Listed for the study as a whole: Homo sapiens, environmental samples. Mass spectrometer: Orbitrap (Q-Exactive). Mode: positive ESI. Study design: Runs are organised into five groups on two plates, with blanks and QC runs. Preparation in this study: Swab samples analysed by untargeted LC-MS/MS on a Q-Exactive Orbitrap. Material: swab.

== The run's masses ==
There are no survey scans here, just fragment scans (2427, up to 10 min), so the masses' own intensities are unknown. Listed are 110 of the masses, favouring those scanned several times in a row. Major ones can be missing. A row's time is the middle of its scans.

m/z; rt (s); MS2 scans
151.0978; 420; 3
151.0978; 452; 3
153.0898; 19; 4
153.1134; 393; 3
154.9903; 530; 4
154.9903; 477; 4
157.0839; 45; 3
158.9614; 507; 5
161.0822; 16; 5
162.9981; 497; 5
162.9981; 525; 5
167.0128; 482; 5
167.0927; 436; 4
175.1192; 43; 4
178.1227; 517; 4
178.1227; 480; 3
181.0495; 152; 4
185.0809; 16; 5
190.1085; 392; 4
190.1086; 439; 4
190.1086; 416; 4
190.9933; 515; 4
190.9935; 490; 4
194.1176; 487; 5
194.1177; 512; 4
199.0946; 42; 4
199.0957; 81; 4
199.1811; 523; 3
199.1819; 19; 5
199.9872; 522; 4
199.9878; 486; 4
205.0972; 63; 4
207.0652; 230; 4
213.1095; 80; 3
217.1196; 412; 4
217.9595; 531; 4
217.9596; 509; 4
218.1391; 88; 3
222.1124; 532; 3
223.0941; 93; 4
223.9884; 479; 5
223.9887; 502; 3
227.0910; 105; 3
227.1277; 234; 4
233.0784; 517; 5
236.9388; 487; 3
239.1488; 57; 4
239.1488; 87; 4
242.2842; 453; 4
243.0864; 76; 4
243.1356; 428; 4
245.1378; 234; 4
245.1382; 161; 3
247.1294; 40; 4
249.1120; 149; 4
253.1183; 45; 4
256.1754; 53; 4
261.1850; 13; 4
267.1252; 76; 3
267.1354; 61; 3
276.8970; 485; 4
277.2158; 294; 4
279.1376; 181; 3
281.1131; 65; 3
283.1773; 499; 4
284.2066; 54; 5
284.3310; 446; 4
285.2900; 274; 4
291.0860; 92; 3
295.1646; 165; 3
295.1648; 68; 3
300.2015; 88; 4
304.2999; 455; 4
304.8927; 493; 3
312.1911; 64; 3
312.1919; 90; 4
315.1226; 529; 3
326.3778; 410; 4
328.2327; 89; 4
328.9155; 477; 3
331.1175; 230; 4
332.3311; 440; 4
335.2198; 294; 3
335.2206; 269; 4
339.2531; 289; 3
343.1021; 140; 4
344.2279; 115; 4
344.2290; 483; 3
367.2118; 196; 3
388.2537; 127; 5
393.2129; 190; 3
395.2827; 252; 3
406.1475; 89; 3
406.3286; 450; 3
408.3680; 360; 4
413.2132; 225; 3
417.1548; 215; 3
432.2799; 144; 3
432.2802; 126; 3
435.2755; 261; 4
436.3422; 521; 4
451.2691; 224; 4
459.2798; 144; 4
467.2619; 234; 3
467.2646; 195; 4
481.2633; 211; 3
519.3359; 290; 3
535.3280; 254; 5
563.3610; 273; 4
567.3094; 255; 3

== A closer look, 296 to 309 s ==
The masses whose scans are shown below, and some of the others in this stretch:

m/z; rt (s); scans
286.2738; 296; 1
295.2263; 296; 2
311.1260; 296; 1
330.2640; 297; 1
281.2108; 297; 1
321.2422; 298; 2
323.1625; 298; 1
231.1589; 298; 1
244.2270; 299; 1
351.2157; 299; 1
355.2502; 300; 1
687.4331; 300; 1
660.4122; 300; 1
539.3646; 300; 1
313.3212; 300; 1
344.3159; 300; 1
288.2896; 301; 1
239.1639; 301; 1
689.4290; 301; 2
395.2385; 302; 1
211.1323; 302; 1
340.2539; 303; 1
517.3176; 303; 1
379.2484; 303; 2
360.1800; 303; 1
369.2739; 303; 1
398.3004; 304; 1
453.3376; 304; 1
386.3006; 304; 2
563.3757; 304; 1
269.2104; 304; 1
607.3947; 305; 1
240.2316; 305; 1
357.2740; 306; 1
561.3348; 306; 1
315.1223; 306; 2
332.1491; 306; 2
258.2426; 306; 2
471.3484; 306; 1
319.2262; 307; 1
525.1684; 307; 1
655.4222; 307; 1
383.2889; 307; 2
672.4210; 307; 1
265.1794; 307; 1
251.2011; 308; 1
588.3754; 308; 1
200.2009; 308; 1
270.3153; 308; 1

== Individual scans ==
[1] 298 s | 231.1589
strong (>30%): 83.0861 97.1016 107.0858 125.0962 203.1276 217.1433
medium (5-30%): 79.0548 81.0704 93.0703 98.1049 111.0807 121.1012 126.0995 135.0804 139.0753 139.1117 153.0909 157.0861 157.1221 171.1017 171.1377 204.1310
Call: Likely formula C12H22O4 ([M+H]+, ion C12H23O4+). Estimated probability 0.98.
Peaks: 79.0548: C6H7+ | 81.0704: C6H9+ | 83.0861: C6H11+ | 93.0703: C7H9+ | 97.1016: C7H13+ | 107.0858: C8H11+ | 111.0807: C7H11O+ | 121.1012: C9H13+ | 125.0962: C8H13O+ | 135.0804: C9H11O+ | 139.1117: C9H15O+ loss of C3H8O3 | 153.0909: C9H13O2+ | 157.0861: C8H13O3+ loss of C4H10O | 157.1221: C9H17O2+ loss of C3H6O2 | 171.1017: C9H15O3+ loss of C3H8O | 171.1377: C10H19O2+ loss of C2H4O2 | 203.1276: C10H19O4+ loss of C2H4 | 217.1433: C11H21O4+ loss of CH2

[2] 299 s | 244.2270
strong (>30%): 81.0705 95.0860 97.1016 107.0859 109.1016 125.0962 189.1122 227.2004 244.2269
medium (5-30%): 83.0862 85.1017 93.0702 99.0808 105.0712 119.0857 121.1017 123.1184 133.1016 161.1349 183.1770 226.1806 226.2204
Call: Composition C14H30NO2+; not identified further. Estimated probability 1.00.
Peaks: 81.0705: C6H9+ | 83.0862: C6H11+ | 85.1017: C6H13+ | 93.0702: C7H9+ | 95.0860: C7H11+ | 97.1016: C7H13+ | 99.0808: C6H11O+ | 107.0859: C8H11+ | 109.1016: C8H13+ | 119.0857: C9H11+ | 121.1017: C9H13+ | 125.0962: C8H13O+ | 133.1016: C10H13+ | 227.2004: C14H27O2+ loss of NH3 | 244.2269: C14H30NO2+ (precursor)

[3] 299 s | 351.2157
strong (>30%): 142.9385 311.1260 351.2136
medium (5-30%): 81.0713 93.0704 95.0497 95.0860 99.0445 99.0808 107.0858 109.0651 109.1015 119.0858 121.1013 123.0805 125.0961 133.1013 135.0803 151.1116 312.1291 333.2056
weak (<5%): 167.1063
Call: Tentative composition C20H31O5+. A better scan would help confirm this. Much of the strong signal is not assigned to this ion.

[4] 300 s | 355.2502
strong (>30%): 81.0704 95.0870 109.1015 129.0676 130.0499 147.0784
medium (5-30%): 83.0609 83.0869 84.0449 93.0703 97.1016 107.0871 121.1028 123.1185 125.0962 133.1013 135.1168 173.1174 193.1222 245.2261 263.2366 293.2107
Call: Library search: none. Formula: undetermined. Small ions: 135.1168 C10H15+, 133.1013 C10H13+, 130.0499 C5H8NO3+, 109.1015 C8H13+, 97.1016 C7H13+, 93.0703 C7H9+, 84.0449 C4H6NO+, 83.0609 C4H7N2+, 81.0704 C6H9+. Often a marker: 84.0449 (glutamate or glutamine fragment); isomers are possible.

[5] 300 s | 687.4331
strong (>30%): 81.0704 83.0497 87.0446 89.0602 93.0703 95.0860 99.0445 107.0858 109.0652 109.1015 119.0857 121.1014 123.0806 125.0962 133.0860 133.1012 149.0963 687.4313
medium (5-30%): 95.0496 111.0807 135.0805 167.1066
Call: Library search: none. Ranked ion formulas (unconfirmed): C36H63O12+, score 0.20. Small ions: 133.1012 C10H13+, 121.1014 C9H13+, 119.0857 C9H11+, 111.0807 C7H11O+, 109.1015 C8H13+, 109.0652 C7H9O+, 107.0858 C8H11+, 99.0445 C5H7O2+, 95.0860 C7H11+, 95.0496 C6H7O+, 93.0703 C7H9+, 89.0602 C4H9O2+, 87.0446 C4H7O2+, 83.0497 C5H7O+, 81.0704 C6H9+. Often a marker: 89.0602 (polyethylene glycol unit); isomers are possible.

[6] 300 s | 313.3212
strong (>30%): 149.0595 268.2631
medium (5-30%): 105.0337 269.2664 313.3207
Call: Tentative composition C19H41N2O+. Much of the strong signal is not assigned to this ion.

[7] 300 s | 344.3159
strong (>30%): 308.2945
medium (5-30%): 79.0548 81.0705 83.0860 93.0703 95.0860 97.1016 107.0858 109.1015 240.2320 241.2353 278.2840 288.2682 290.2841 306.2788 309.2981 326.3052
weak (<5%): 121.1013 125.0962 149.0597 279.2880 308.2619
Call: Likely formula C20H41NO3 ([M+H]+, ion C20H42NO3+). Estimated probability 0.86.
Peaks: 79.0548: C6H7+ | 81.0705: C6H9+ | 83.0860: C6H11+ | 93.0703: C7H9+ | 95.0860: C7H11+ | 97.1016: C7H13+ | 107.0858: C8H11+ | 109.1015: C8H13+ | 121.1013: C9H13+ | 125.0962: C8H13O+ | 240.2320: C15H30NO+ | 278.2840: C19H36N+ | 290.2841: C20H36N+ loss of 3 H2O | 308.2945: C20H38NO+ loss of 2 H2O | 326.3052: C20H40NO2+ loss of H2O

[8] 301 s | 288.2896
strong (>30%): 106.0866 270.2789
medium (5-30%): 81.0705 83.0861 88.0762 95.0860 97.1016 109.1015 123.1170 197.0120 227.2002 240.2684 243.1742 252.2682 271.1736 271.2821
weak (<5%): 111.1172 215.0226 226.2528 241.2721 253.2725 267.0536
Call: Composition C17H38NO2+; not identified further. Estimated probability 1.00.
Peaks: 81.0705: C6H9+ | 83.0861: C6H11+ | 95.0860: C7H11+ | 97.1016: C7H13+ | 109.1015: C8H13+ | 123.1170: C9H15+ | 226.2528: C15H32N+ loss of C2H6O2 | 240.2684: C16H34N+ loss of CH4O2 | 252.2682: C17H34N+ loss of 2 H2O | 270.2789: C17H36NO+ loss of H2O

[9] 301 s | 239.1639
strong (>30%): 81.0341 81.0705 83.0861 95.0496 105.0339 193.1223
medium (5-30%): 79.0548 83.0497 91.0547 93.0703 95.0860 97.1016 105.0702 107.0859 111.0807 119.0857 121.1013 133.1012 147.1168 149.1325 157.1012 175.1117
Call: Composition C14H23O3+; not identified further. Estimated probability 1.00.
Peaks: 79.0548: C6H7+ | 81.0341: C5H5O+ | 81.0705: C6H9+ | 83.0497: C5H7O+ | 83.0861: C6H11+ | 91.0547: C7H7+ | 93.0703: C7H9+ | 95.0496: C6H7O+ | 95.0860: C7H11+ | 97.1016: C7H13+ | 105.0339: C7H5O+ | 105.0702: C8H9+ | 107.0859: C8H11+ | 111.0807: C7H11O+ | 119.0857: C9H11+ | 121.1013: C9H13+ | 133.1012: C10H13+ | 147.1168: C11H15+ loss of C3H8O3 | 149.1325: C11H17+ loss of C3H6O3 | 157.1012: C12H13+ | 175.1117: C12H15O+ | 193.1223: C12H17O2+ loss of C2H6O

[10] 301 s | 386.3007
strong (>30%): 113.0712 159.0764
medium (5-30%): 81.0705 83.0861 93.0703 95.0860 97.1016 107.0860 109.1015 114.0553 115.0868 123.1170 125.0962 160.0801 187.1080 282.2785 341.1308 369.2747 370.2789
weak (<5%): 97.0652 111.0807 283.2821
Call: Likely formula C20H39N3O4 ([M+H]+, ion C20H40N3O4+). Estimated probability 0.84.
Peaks: 81.0705: C6H9+ | 83.0861: C6H11+ | 93.0703: C7H9+ | 95.0860: C7H11+ | 97.0652: C6H9O+ | 97.1016: C7H13+ | 107.0860: C8H11+ | 109.1015: C8H13+ | 111.0807: C7H11O+ | 113.0712: C5H9N2O+ | 114.0553: C5H8NO2+ | 115.0868: C5H11N2O+ | 123.1170: C9H15+ | 125.0962: C8H13O+ | 159.0764: C6H11N2O3+ | 187.1080: C8H15N2O3+ | 282.2785: C18H36NO+ | 369.2747: C20H37N2O4+ loss of NH3
Ranked candidates for C20H39N3O4 [M+H]+: 12% Citrulline-C14:0, CCCCCCCCCCCCCC(=O)NC(CCCNC(N)=O)C(=O)O (in silico) | 88% none of these

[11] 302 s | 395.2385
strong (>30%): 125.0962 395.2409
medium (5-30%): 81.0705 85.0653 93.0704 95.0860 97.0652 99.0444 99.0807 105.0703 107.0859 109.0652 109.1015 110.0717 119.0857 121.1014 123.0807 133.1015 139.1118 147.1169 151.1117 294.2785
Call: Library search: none. Ranked ion formulas (unconfirmed): C17H35N2O8+, score 0.24. Small ions: 147.1169 C11H15+, 133.1015 C10H13+, 121.1014 C9H13+, 119.0857 C9H11+, 109.1015 C8H13+, 109.0652 C7H9O+, 107.0859 C8H11+, 105.0703 C8H9+, 99.0807 C6H11O+, 99.0444 C5H7O2+, 97.0652 C6H9O+, 95.0860 C7H11+, 93.0704 C7H9+, 85.0653 C5H9O+, 81.0705 C6H9+.

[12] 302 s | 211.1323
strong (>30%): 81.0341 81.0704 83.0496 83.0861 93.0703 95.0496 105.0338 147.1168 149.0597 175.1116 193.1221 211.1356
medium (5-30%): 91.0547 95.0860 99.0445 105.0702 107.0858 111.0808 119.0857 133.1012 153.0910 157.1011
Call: Likely formula C12H18O3 ([M+H]+, ion C12H19O3+). Estimated probability 0.94.
Peaks: 81.0341: C5H5O+ | 81.0704: C6H9+ | 83.0496: C5H7O+ | 83.0861: C6H11+ | 91.0547: C7H7+ | 93.0703: C7H9+ | 95.0496: C6H7O+ | 95.0860: C7H11+ | 99.0445: C5H7O2+ | 105.0338: C7H5O+ | 105.0702: C8H9+ | 107.0858: C8H11+ | 111.0808: C7H11O+ | 119.0857: C9H11+ loss of C3H8O3 | 133.1012: C10H13+ loss of C2H6O3 | 147.1168: C11H15+ loss of CH2O2 + H2O | 149.0597: C9H9O2+ | 153.0910: C9H13O2+ loss of C3H6O | 157.1011: C12H13+ loss of 3 H2O | 175.1116: C12H15O+ loss of 2 H2O | 193.1221: C12H17O2+ loss of H2O

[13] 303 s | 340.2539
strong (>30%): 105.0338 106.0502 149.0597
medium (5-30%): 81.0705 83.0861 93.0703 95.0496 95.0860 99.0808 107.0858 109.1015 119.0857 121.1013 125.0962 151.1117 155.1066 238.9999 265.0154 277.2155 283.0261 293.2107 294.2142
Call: Tentative composition C20H35O4+. What was isolated is the M+1 isotope of that ion. Estimated probability 0.57.

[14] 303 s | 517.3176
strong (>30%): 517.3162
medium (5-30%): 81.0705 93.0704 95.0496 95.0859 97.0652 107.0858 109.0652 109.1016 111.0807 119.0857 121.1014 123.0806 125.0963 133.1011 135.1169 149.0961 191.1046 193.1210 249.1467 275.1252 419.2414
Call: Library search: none. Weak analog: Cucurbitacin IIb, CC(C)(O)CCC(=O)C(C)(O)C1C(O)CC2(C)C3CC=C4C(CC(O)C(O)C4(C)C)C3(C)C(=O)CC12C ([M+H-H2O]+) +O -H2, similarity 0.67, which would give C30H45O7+. Formula: undetermined. Small ions: 135.1169 C10H15+, 133.1011 C10H13+, 121.1014 C9H13+, 119.0857 C9H11+, 109.1016 C8H13+, 109.0652 C7H9O+, 107.0858 C8H11+, 97.0652 C6H9O+, 95.0859 C7H11+, 95.0496 C6H7O+, 93.0704 C7H9+, 81.0705 C6H9+.

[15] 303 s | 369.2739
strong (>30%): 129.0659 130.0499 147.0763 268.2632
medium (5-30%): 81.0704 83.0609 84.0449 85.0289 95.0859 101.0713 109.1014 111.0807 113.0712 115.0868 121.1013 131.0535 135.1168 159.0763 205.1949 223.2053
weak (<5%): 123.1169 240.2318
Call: Appears at about the same time as scan 10, and the two masses fit one molecule, C20H39N3O4, as [M+H]+ there and [M+H-NH3]+ here. That would make the ion C20H37N2O4+.
Peaks: 81.0704: C6H9+ | 83.0609: C4H7N2+ | 84.0449: C4H6NO+ | 85.0289: C4H5O2+ | 95.0859: C7H11+ | 101.0713: C4H9N2O+ | 109.1014: C8H13+ | 111.0807: C7H11O+ | 113.0712: C5H9N2O+ | 115.0868: C5H11N2O+ | 121.1013: C9H13+ | 123.1169: C9H15+ | 129.0659: C5H9N2O2+ | 130.0499: C5H8NO3+ | 135.1168: C10H15+ | 147.0763: C5H11N2O3+ | 159.0763: C6H11N2O3+ | 205.1949: C15H25+ | 223.2053: C15H27O+ | 240.2318: C15H30NO+ | 268.2632: C17H34NO+

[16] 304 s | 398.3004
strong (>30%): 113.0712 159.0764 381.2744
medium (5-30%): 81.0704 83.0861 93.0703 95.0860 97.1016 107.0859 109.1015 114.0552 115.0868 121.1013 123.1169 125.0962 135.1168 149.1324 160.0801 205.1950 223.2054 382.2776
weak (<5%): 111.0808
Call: Likely formula C21H39N3O4 ([M+H]+, ion C21H40N3O4+). Estimated probability 0.96.
Peaks: 81.0704: C6H9+ | 83.0861: C6H11+ | 93.0703: C7H9+ | 95.0860: C7H11+ | 97.1016: C7H13+ | 107.0859: C8H11+ | 109.1015: C8H13+ | 111.0808: C7H11O+ | 113.0712: C5H9N2O+ | 114.0552: C5H8NO2+ | 115.0868: C5H11N2O+ | 121.1013: C9H13+ | 123.1169: C9H15+ | 125.0962: C8H13O+ | 135.1168: C10H15+ | 149.1324: C11H17+ | 159.0764: C6H11N2O3+ | 205.1950: C15H25+ | 223.2054: C15H27O+ | 381.2744: C21H37N2O4+ loss of NH3

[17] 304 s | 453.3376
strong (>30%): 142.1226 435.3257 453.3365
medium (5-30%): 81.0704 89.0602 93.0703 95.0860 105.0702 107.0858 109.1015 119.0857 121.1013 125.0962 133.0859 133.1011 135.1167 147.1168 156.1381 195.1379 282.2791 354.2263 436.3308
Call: Composition C30H45O3+; not identified further. Estimated probability 1.00.
Peaks: 81.0704: C6H9+ | 93.0703: C7H9+ | 95.0860: C7H11+ | 105.0702: C8H9+ | 107.0858: C8H11+ | 109.1015: C8H13+ | 119.0857: C9H11+ | 121.1013: C9H13+ | 125.0962: C8H13O+ | 133.1011: C10H13+ | 135.1167: C10H15+ | 147.1168: C11H15+ | 195.1379: C12H19O2+ | 435.3257: C30H43O2+ loss of H2O | 453.3365: C30H45O3+ (precursor)

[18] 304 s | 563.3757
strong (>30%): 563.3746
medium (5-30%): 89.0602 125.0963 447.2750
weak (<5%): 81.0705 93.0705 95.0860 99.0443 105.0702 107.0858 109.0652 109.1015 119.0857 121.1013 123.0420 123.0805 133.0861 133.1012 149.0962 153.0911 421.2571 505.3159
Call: Tentatively CCCCCCCCCOCCOCCOCCOCCOCCOCCOCCOCCOCCO (C27H56O10, [M+Na]+). Another ion of the same compound would help confirm this. Estimated probability 0.57.
Peaks: 81.0705: C6H9+ | 89.0602: C4H9O2+ | 93.0705: C7H9+ | 95.0860: C7H11+ | 99.0443: C5H7O2+ | 105.0702: C8H9+ | 107.0858: C8H11+ | 109.0652: C7H9O+ | 109.1015: C8H13+ | 119.0857: C9H11+ | 121.1013: C9H13+ | 123.0805: C8H11O+ | 125.0963: C8H13O+ | 133.0861: C6H13O3+ | 133.1012: C10H13+ | 149.0962: C10H13O+ | 153.0911: C9H13O2+ | 563.3746: C27H56NaO10+ (precursor)

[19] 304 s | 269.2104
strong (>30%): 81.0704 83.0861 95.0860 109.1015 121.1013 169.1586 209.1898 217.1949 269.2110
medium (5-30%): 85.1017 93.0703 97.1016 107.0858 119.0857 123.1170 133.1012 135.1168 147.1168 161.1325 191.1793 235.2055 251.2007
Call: Composition C16H29O3+; not identified further. Estimated probability 0.97.
Peaks: 81.0704: C6H9+ | 83.0861: C6H11+ | 85.1017: C6H13+ | 93.0703: C7H9+ | 95.0860: C7H11+ | 97.1016: C7H13+ | 107.0858: C8H11+ | 109.1015: C8H13+ | 119.0857: C9H11+ | 121.1013: C9H13+ | 123.1170: C9H15+ | 133.1012: C10H13+ | 135.1168: C10H15+ | 147.1168: C11H15+ | 169.1586: C11H21O+ | 191.1793: C14H23+ loss of C2H6O3 | 209.1898: C14H25O+ loss of C2H4O2 | 251.2007: C16H27O2+ loss of H2O | 269.2110: C16H29O3+ (precursor)

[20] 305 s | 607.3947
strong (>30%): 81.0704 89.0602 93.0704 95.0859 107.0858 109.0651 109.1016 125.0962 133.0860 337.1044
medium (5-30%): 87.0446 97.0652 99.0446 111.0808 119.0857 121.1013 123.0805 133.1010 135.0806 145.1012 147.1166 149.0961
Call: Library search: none. Ranked ion formulas (unconfirmed): C33H55N2O8+, score 0.17; C31H60O9P+, score 0.13. Small ions: 147.1166 C11H15+, 145.1012 C11H13+, 133.1010 C10H13+, 121.1013 C9H13+, 119.0857 C9H11+, 111.0808 C7H11O+, 109.1016 C8H13+, 109.0651 C7H9O+, 107.0858 C8H11+, 99.0446 C5H7O2+, 97.0652 C6H9O+, 95.0859 C7H11+, 93.0704 C7H9+, 89.0602 C4H9O2+, 87.0446 C4H7O2+, 81.0704 C6H9+. Often a marker: 89.0602 (polyethylene glycol unit); isomers are possible.

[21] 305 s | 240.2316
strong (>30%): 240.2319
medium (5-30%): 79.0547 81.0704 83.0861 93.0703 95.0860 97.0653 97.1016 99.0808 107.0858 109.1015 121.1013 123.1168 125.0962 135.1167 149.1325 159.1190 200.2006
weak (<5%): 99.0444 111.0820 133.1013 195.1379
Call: Tentative composition C15H30NO+. May be an in-source fragment. Estimated probability 0.77.
Peaks: 79.0547: C6H7+ | 81.0704: C6H9+ | 83.0861: C6H11+ | 93.0703: C7H9+ | 95.0860: C7H11+ | 97.0653: C6H9O+ | 97.1016: C7H13+ | 99.0808: C6H11O+ | 107.0858: C8H11+ | 109.1015: C8H13+ | 121.1013: C9H13+ | 123.1168: C9H15+ | 125.0962: C8H13O+ | 200.2006: C12H26NO+ loss of C3H4 | 240.2319: C15H30NO+ (precursor)

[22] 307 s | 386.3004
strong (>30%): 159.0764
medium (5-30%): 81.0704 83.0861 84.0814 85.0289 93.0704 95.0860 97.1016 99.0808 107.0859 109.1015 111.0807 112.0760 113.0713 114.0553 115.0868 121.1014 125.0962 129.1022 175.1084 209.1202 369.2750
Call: Level 3: related to FA 12:1 amide of citrulline, with +C2H6 (+30.0470 Da). So [M+H]+ of C20H39N3O4. The link is tentative.
Peaks: 81.0704: C6H9+ | 83.0861: C6H11+ | 93.0704: C7H9+ | 95.0860: C7H11+ | 97.1016: C7H13+ | 99.0808: C6H11O+ | 107.0859: C8H11+ | 109.1015: C8H13+ | 111.0807: C7H11O+ | 113.0713: C5H9N2O+ | 114.0553: C5H8NO2+ | 115.0868: C5H11N2O+ | 121.1014: C9H13+ | 125.0962: C8H13O+ | 159.0764: C6H11N2O3+ | 369.2750: C20H37N2O4+ loss of NH3

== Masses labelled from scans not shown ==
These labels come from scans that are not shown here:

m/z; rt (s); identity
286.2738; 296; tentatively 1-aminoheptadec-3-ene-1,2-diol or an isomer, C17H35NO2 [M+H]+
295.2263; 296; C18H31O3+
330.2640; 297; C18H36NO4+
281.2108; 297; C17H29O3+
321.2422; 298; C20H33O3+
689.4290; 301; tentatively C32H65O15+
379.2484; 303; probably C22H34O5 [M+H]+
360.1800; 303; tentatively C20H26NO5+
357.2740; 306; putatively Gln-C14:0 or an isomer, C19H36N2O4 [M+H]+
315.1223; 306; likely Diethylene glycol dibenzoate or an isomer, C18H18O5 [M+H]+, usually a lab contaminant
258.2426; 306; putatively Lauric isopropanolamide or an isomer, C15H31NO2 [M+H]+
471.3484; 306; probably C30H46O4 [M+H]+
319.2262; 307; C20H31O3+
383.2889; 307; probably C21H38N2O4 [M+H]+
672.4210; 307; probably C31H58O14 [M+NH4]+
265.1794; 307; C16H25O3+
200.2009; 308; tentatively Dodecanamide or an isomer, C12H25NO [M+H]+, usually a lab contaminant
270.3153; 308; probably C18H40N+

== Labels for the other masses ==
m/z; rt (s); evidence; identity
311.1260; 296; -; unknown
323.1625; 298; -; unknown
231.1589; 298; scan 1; probably C12H22O4 [M+H]+
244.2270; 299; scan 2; C14H30NO2+
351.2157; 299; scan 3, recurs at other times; tentatively C20H31O5+ (the spectrum may be mixed) (perhaps background, or a peak's tail)
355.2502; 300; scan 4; unknown
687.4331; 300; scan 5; unknown
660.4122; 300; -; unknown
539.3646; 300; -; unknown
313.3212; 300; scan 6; tentatively C19H41N2O+ (the spectrum may be mixed)
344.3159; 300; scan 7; probably C20H41NO3 [M+H]+
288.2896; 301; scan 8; C17H38NO2+
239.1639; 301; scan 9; C14H23O3+
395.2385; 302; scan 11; unknown
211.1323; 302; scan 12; probably C12H18O3 [M+H]+
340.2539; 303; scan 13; perhaps an isotope peak of C20H35O4+
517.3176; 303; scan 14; unknown
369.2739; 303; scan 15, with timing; probably [M+H-NH3]+ of the molecule that gives 386.3006 (C20H39N3O4)
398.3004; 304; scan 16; probably C21H39N3O4 [M+H]+
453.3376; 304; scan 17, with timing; probably [M+H-H2O]+ of the molecule that gives 471.3484 (C30H46O4)
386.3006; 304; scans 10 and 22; probably C20H39N3O4 [M+H]+
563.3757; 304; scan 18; tentatively CCCCCCCCCOCCOCCOCCOCCOCCOCCOCCOCCOCCO, C27H56O10 [M+Na]+, usually a lab contaminant
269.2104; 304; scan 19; C16H29O3+
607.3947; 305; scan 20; unknown
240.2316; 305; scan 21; tentatively C15H30NO+
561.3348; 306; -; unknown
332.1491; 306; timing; probably [M+NH4]+ of the molecule that gives 315.1223 (likely Diethylene glycol dibenzoate or an isomer), usually a lab contaminant
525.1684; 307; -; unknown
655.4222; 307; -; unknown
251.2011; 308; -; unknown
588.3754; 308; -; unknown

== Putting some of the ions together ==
- At 304 s, 2 masses probably come from one molecule, C20H39N3O4: 386.3006 [M+H]+ and 369.2739 [M+H-NH3]+.
- At 306 s, 2 masses probably come from one molecule, likely Diethylene glycol dibenzoate or an isomer (C18H18O5), usually a lab contaminant: 315.1223 [M+H]+ and 332.1491 [M+NH4]+.
- At 306 s, 2 masses probably come from one molecule, C30H46O4: 471.3484 [M+H]+ and 453.3376 [M+H-H2O]+.